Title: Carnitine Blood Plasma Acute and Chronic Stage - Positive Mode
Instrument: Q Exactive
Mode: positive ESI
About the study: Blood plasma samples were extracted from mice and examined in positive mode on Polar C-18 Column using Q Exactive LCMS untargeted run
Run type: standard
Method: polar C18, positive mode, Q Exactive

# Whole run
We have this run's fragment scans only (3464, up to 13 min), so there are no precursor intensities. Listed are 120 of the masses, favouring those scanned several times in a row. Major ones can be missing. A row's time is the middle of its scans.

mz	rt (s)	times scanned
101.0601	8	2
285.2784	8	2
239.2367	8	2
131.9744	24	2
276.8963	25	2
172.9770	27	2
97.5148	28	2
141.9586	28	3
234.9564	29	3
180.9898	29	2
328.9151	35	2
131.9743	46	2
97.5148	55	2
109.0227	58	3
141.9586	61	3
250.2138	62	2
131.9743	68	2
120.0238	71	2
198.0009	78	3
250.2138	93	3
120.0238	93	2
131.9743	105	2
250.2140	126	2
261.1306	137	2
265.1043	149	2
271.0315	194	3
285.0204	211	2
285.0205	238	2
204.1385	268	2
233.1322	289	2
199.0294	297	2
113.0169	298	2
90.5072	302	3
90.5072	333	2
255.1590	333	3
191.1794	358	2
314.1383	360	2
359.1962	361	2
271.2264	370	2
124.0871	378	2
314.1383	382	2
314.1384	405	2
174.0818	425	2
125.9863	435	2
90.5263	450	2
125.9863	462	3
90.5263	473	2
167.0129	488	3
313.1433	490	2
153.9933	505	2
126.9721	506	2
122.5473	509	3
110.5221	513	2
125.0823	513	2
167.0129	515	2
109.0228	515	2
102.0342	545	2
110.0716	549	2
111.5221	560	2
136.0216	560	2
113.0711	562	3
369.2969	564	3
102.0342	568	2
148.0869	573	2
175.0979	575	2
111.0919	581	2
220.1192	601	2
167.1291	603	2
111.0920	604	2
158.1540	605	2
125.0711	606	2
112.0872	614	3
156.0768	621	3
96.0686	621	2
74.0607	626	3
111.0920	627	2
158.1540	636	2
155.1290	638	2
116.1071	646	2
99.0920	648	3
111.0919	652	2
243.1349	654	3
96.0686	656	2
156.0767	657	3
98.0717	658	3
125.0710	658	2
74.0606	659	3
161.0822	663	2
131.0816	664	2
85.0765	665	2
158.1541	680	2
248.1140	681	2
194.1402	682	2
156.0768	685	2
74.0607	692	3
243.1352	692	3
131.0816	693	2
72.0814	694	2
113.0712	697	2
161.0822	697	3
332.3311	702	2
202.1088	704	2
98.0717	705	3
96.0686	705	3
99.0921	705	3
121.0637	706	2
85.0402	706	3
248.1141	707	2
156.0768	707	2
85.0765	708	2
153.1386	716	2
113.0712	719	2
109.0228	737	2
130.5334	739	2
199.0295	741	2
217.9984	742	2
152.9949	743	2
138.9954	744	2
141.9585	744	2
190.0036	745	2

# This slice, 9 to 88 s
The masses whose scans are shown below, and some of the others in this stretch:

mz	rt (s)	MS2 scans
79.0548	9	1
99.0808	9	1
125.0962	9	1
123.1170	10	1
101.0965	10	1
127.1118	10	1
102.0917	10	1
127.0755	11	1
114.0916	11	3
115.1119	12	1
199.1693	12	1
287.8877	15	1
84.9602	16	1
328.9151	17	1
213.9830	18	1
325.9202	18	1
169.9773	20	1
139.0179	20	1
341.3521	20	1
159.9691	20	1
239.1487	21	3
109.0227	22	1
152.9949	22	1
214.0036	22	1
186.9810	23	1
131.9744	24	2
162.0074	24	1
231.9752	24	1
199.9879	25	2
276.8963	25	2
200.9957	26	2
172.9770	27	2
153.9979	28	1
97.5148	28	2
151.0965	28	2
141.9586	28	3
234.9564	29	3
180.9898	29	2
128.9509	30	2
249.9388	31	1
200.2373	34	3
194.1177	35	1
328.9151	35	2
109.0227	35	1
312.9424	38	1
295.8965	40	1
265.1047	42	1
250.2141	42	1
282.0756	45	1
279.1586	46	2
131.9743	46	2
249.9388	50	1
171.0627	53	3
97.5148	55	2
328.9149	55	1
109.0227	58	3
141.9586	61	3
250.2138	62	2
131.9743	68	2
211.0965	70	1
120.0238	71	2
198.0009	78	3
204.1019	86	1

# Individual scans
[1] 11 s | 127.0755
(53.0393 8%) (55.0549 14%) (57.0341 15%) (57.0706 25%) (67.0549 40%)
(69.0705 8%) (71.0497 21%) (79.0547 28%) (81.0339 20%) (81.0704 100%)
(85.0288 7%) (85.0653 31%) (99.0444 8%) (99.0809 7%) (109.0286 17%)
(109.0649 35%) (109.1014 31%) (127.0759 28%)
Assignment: The ion is C7H11O2+. (p = 1.00).
Fragment ions:
- 53.0393: C4H5+
- 55.0549: C4H7+
- 57.0341: C3H5O+
- 57.0706: C4H9+
- 67.0549: C5H7+
- 69.0705: C5H9+
- 71.0497: C4H7O+
- 79.0547: C6H7+
- 81.0339: C5H5O+
- 81.0704: C6H9+
- 85.0288: C4H5O2+
- 85.0653: C5H9O+
- 99.0444: C5H7O2+
- 99.0809: C6H11O+
- 109.0649: C7H9O+
- 127.0759: C7H11O2+ (precursor)

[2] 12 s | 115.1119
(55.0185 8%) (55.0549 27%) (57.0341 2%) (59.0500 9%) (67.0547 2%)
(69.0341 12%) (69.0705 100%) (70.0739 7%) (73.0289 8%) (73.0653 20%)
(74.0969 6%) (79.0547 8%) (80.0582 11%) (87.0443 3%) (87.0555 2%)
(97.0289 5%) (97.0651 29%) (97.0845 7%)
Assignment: Likely formula C7H14O ([M+H]+, ion C7H15O+). (p = 0.92). Class: Organooxygen compounds.
Fragment ions:
- 55.0549: C4H7+
- 59.0500: C3H7O+
- 69.0705: C5H9+
- 73.0653: C4H9O+

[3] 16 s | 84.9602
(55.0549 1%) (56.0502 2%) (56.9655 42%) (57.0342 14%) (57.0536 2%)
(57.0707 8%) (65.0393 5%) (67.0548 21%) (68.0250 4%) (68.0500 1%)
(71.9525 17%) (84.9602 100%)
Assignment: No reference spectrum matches. No confident formula. Neutral losses: CO to 56.9655.

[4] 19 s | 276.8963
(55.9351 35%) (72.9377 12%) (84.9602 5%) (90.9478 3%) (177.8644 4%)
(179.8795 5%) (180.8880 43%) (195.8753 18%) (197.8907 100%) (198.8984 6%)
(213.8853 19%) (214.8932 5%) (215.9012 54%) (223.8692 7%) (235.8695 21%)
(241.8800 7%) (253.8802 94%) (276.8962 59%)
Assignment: Likely inorganic or metal-containing ion. (p = 0.80)

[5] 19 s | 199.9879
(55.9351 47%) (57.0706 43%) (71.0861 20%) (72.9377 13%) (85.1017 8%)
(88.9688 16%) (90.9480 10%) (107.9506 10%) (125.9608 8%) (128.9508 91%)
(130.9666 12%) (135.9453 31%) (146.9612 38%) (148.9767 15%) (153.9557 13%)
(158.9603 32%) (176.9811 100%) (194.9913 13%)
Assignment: Likely inorganic or metal-containing ion. (p = 0.80)

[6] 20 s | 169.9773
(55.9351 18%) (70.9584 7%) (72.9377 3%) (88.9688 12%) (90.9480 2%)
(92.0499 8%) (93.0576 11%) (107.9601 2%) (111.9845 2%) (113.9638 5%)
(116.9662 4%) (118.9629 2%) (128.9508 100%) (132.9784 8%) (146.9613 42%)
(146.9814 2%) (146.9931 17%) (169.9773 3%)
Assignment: Likely inorganic or metal-containing ion. (p = 0.80)

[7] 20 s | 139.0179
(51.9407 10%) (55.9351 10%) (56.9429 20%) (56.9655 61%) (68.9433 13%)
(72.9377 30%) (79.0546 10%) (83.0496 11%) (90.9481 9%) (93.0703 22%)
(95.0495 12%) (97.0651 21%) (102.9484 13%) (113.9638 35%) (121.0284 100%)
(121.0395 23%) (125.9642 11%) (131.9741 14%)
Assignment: Likely inorganic or metal-containing ion. A better scan would help confirm this. (p = 0.78)

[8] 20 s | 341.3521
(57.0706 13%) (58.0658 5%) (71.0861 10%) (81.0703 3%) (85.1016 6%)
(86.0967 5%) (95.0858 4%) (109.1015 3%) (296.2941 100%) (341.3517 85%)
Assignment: The ion is C21H45N2O+.

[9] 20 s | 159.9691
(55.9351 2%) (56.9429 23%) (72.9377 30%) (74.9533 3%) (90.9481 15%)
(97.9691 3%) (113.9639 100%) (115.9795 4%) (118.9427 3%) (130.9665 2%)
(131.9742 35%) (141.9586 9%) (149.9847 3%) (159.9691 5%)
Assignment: Likely inorganic or metal-containing ion. (p = 0.80)

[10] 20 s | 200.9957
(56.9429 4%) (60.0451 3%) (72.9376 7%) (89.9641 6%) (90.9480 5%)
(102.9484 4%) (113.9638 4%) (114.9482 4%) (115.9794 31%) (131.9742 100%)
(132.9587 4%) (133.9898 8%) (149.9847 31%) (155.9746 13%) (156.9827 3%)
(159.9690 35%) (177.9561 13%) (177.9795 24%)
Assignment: Likely inorganic or metal-containing ion. (p = 0.80)

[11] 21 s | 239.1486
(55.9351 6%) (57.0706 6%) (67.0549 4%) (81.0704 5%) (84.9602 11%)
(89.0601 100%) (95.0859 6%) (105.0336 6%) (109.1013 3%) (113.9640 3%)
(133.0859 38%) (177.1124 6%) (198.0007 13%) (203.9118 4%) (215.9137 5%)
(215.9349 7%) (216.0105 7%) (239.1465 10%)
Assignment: [M+H]+ of C10H22O6, probably pentaethylene glycol, OCCOCCOCCOCCOCCO. (p = 0.79). Class: Organooxygen compounds.
Fragment ions:
- 57.0706: C4H9+
- 67.0549: C5H7+
- 81.0704: C6H9+
- 89.0601: C4H9O2+
- 95.0859: C7H11+
- 105.0336: C7H5O+
- 133.0859: C6H13O3+
- 177.1124: C8H17O4+
- 239.1465: C10H23O6+ (precursor)
Structure candidates for C10H22O6 [M+H]+, most likely first:
- pentaethylene glycol, OCCOCCOCCOCCOCCO, p=0.79
- other, p=0.21

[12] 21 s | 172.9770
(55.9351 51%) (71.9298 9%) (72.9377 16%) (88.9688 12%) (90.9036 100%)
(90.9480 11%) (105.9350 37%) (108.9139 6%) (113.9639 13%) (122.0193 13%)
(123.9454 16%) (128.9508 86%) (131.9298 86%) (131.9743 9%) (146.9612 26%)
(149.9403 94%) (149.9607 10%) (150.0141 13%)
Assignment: Likely inorganic or metal-containing ion. (p = 0.80)

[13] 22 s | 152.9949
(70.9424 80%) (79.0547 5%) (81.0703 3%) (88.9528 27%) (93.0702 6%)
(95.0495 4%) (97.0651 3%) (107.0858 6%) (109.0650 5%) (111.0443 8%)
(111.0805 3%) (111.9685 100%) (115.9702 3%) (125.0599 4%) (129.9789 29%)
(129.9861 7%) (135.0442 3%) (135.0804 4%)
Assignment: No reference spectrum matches. No confident formula.

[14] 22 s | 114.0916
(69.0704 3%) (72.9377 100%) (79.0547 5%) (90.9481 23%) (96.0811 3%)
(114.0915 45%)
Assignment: Ion formula probably C6H12NO+. Some main peaks are unassigned, so the spectrum may be mixed.

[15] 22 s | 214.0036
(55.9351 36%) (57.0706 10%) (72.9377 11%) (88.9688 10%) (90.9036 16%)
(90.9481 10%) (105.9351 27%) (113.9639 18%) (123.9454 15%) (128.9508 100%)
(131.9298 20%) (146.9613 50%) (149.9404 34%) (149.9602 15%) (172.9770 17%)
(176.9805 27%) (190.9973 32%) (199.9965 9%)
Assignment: Likely inorganic or metal-containing ion. (p = 0.80)

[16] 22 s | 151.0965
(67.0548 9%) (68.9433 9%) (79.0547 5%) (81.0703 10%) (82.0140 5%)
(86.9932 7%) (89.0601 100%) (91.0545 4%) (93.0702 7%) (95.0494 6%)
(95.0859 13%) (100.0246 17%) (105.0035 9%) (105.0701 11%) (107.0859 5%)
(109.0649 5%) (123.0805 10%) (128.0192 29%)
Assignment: [M+H]+ of C6H14O4, probably Triethylene glycol, OCCOCCOCCO. (p = 0.78). Class: Organooxygen compounds.
Fragment ions:
- 67.0548: C5H7+
- 79.0547: C6H7+
- 89.0601: C4H9O2+
Structure candidates for C6H14O4 [M+H]+, most likely first:
- Triethylene glycol, OCCOCCOCCO, p=0.78
- other, p=0.22

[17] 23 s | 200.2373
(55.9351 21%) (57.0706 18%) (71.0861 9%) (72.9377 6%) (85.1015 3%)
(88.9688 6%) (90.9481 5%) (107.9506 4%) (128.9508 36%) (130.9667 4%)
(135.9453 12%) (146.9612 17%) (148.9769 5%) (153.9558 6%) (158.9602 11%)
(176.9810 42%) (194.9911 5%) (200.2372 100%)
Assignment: Ion formula probably C13H30N+. A better scan would help confirm this.

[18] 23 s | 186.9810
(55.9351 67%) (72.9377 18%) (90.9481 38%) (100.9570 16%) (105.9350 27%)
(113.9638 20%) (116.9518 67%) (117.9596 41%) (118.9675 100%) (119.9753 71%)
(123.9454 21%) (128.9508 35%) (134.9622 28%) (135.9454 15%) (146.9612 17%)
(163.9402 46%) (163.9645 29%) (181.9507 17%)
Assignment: Likely inorganic or metal-containing ion. (p = 0.80)

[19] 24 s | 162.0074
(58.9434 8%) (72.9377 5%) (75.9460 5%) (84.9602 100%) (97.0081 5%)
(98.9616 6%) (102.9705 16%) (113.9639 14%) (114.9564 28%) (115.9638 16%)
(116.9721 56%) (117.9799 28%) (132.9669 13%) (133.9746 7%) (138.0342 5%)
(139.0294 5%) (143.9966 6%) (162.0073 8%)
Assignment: Likely inorganic or metal-containing ion. (p = 0.80)

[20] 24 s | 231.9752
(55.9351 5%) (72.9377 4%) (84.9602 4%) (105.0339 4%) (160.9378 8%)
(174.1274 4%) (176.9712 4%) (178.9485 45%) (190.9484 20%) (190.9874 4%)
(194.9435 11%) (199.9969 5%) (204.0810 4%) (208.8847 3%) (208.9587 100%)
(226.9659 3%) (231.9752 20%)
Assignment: Likely inorganic or metal-containing ion. (p = 0.80)

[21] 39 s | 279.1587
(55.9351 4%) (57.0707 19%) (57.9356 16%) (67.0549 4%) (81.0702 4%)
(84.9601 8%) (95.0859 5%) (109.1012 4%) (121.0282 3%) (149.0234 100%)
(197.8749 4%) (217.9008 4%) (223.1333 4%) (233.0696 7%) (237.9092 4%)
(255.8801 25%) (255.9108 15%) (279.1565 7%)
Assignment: Likely formula C16H22O4 ([M+H]+, ion C16H23O4+). (p = 0.90). Class: Benzene and substituted derivatives.
Fragment ions:
- 57.0707: C4H9+
- 81.0702: C6H9+
- 95.0859: C7H11+
- 149.0234: C8H5O3+
- 279.1565: C16H23O4+ (precursor)
Structure candidates for C16H22O4 [M+H]+, most likely first:
- Dibutyl phthalate, CCCCOC(=O)c1ccccc1C(=O)OCCCC, p=0.26
- O=C1CCC2(CC1)OOC1(O2)C2CC3CC(C2)CC1C3, p=0.21
- Diisobutyl phthalate, CC(C)COC(=O)c1ccccc1C(=O)OCC(C)C, p=0.11
- Butyl isobutyl phthalate, CCCCOC(=O)c1ccccc1C(=O)OCC(C)C, p=0.04
- other, p=0.38

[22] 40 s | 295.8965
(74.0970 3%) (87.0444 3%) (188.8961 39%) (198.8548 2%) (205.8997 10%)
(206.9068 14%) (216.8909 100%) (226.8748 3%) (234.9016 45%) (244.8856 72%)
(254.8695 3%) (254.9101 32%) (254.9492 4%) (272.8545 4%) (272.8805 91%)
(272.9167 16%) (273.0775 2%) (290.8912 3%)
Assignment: Likely inorganic or metal-containing ion. (p = 0.80)

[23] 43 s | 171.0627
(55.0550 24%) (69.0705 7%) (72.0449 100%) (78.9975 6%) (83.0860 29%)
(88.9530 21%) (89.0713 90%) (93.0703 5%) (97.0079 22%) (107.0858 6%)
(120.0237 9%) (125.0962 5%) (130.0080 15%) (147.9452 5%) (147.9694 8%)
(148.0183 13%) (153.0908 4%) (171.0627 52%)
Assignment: Ion formula probably C6H12NaO4+. This spectrum alone may not be enough to confirm it. Some main peaks are unassigned, so the spectrum may be mixed.

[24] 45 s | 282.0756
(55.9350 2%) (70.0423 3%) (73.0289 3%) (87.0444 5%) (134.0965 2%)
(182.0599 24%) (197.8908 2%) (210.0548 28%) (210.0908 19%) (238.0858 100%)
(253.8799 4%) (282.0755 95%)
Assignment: Likely formula C16H11NO4 ([M+H]+, ion C16H12NO4+). (p = 0.79).
Fragment ions:
- 182.0599: C12H8NO+
- 210.0548: C13H8NO2+
- 210.0908: C14H12NO+
- 238.0858: C15H12NO2+
- 282.0755: C16H12NO4+ (precursor)

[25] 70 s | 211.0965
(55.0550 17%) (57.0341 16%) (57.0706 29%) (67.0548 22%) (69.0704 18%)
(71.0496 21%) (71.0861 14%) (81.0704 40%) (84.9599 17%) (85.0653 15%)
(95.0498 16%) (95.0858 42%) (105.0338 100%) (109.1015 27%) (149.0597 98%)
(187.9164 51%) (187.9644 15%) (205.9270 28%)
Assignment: Likely formula C11H14O4 ([M+H]+, ion C11H15O4+). (p = 0.99). Class: Benzene and substituted derivatives.
Fragment ions:
- 55.0550: C4H7+
- 57.0341: C3H5O+
- 57.0706: C4H9+
- 67.0548: C5H7+
- 69.0704: C5H9+
- 71.0496: C4H7O+
- 71.0861: C5H11+
- 81.0704: C6H9+
- 85.0653: C5H9O+
- 95.0498: C6H7O+
- 95.0858: C7H11+
- 105.0338: C7H5O+
- 109.1015: C8H13+
- 149.0597: C9H9O2+

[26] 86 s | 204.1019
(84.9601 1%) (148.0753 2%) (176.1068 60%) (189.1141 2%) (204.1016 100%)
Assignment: The ion is C12H14NO2+. (p = 0.99).
Fragment ions:
- 176.1068: C11H14NO+
- 204.1016: C12H14NO2+ (precursor)

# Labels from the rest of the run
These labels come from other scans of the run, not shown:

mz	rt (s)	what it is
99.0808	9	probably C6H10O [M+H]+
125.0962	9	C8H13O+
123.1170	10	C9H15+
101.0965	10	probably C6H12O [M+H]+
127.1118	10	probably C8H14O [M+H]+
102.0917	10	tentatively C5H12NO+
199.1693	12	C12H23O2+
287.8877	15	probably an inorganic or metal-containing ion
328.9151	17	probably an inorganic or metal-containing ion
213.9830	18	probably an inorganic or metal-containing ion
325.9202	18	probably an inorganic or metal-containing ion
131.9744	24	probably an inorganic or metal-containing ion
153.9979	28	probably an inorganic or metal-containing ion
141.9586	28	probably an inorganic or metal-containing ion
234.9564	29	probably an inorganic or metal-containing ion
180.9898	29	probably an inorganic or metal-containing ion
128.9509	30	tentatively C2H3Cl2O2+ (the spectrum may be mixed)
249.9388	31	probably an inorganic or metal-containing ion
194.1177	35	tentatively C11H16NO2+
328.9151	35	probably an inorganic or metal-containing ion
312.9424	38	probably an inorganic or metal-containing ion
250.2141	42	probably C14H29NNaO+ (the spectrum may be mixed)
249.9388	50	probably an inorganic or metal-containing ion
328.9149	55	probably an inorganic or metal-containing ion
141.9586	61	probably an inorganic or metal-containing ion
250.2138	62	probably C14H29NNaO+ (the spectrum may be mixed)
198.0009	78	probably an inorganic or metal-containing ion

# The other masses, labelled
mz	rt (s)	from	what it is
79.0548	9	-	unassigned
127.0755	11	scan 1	C7H11O2+
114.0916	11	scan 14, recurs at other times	tentatively C6H12NO+ (the spectrum may be mixed) (perhaps background, or a peak's tail)
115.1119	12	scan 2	probably C7H14O [M+H]+
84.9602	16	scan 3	unassigned
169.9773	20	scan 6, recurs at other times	probably an inorganic or metal-containing ion (perhaps background, or a peak's tail)
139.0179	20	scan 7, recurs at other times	probably an inorganic or metal-containing ion (perhaps background, or a peak's tail)
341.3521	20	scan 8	probably C21H45N2O+
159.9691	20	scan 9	probably an inorganic or metal-containing ion
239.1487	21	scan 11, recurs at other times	likely pentaethylene glycol, C10H22O6 [M+H]+, usually a lab contaminant (perhaps background, or a peak's tail)
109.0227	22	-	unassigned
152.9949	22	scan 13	unassigned
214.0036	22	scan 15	probably an inorganic or metal-containing ion
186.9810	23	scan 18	probably an inorganic or metal-containing ion
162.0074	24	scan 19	probably an inorganic or metal-containing ion
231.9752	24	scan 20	probably an inorganic or metal-containing ion
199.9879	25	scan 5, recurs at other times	probably an inorganic or metal-containing ion (perhaps background, or a peak's tail)
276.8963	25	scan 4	probably an inorganic or metal-containing ion
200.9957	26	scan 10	probably an inorganic or metal-containing ion
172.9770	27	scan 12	probably an inorganic or metal-containing ion
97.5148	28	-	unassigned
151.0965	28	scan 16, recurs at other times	likely Triethylene glycol, C6H14O4 [M+H]+, usually a lab contaminant (perhaps background, or a peak's tail)
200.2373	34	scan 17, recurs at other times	tentatively C13H30N+ (perhaps background, or a peak's tail)
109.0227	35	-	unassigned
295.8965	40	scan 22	probably an inorganic or metal-containing ion
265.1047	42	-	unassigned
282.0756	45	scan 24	probably C16H11NO4 [M+H]+
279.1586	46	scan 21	probably C16H22O4 [M+H]+
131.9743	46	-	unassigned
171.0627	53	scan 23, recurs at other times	tentatively C6H12NaO4+ (the spectrum may be mixed) (perhaps background, or a peak's tail)
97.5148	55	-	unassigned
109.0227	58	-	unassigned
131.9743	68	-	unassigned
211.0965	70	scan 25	probably C11H14O4 [M+H]+
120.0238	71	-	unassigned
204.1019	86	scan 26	C12H14NO2+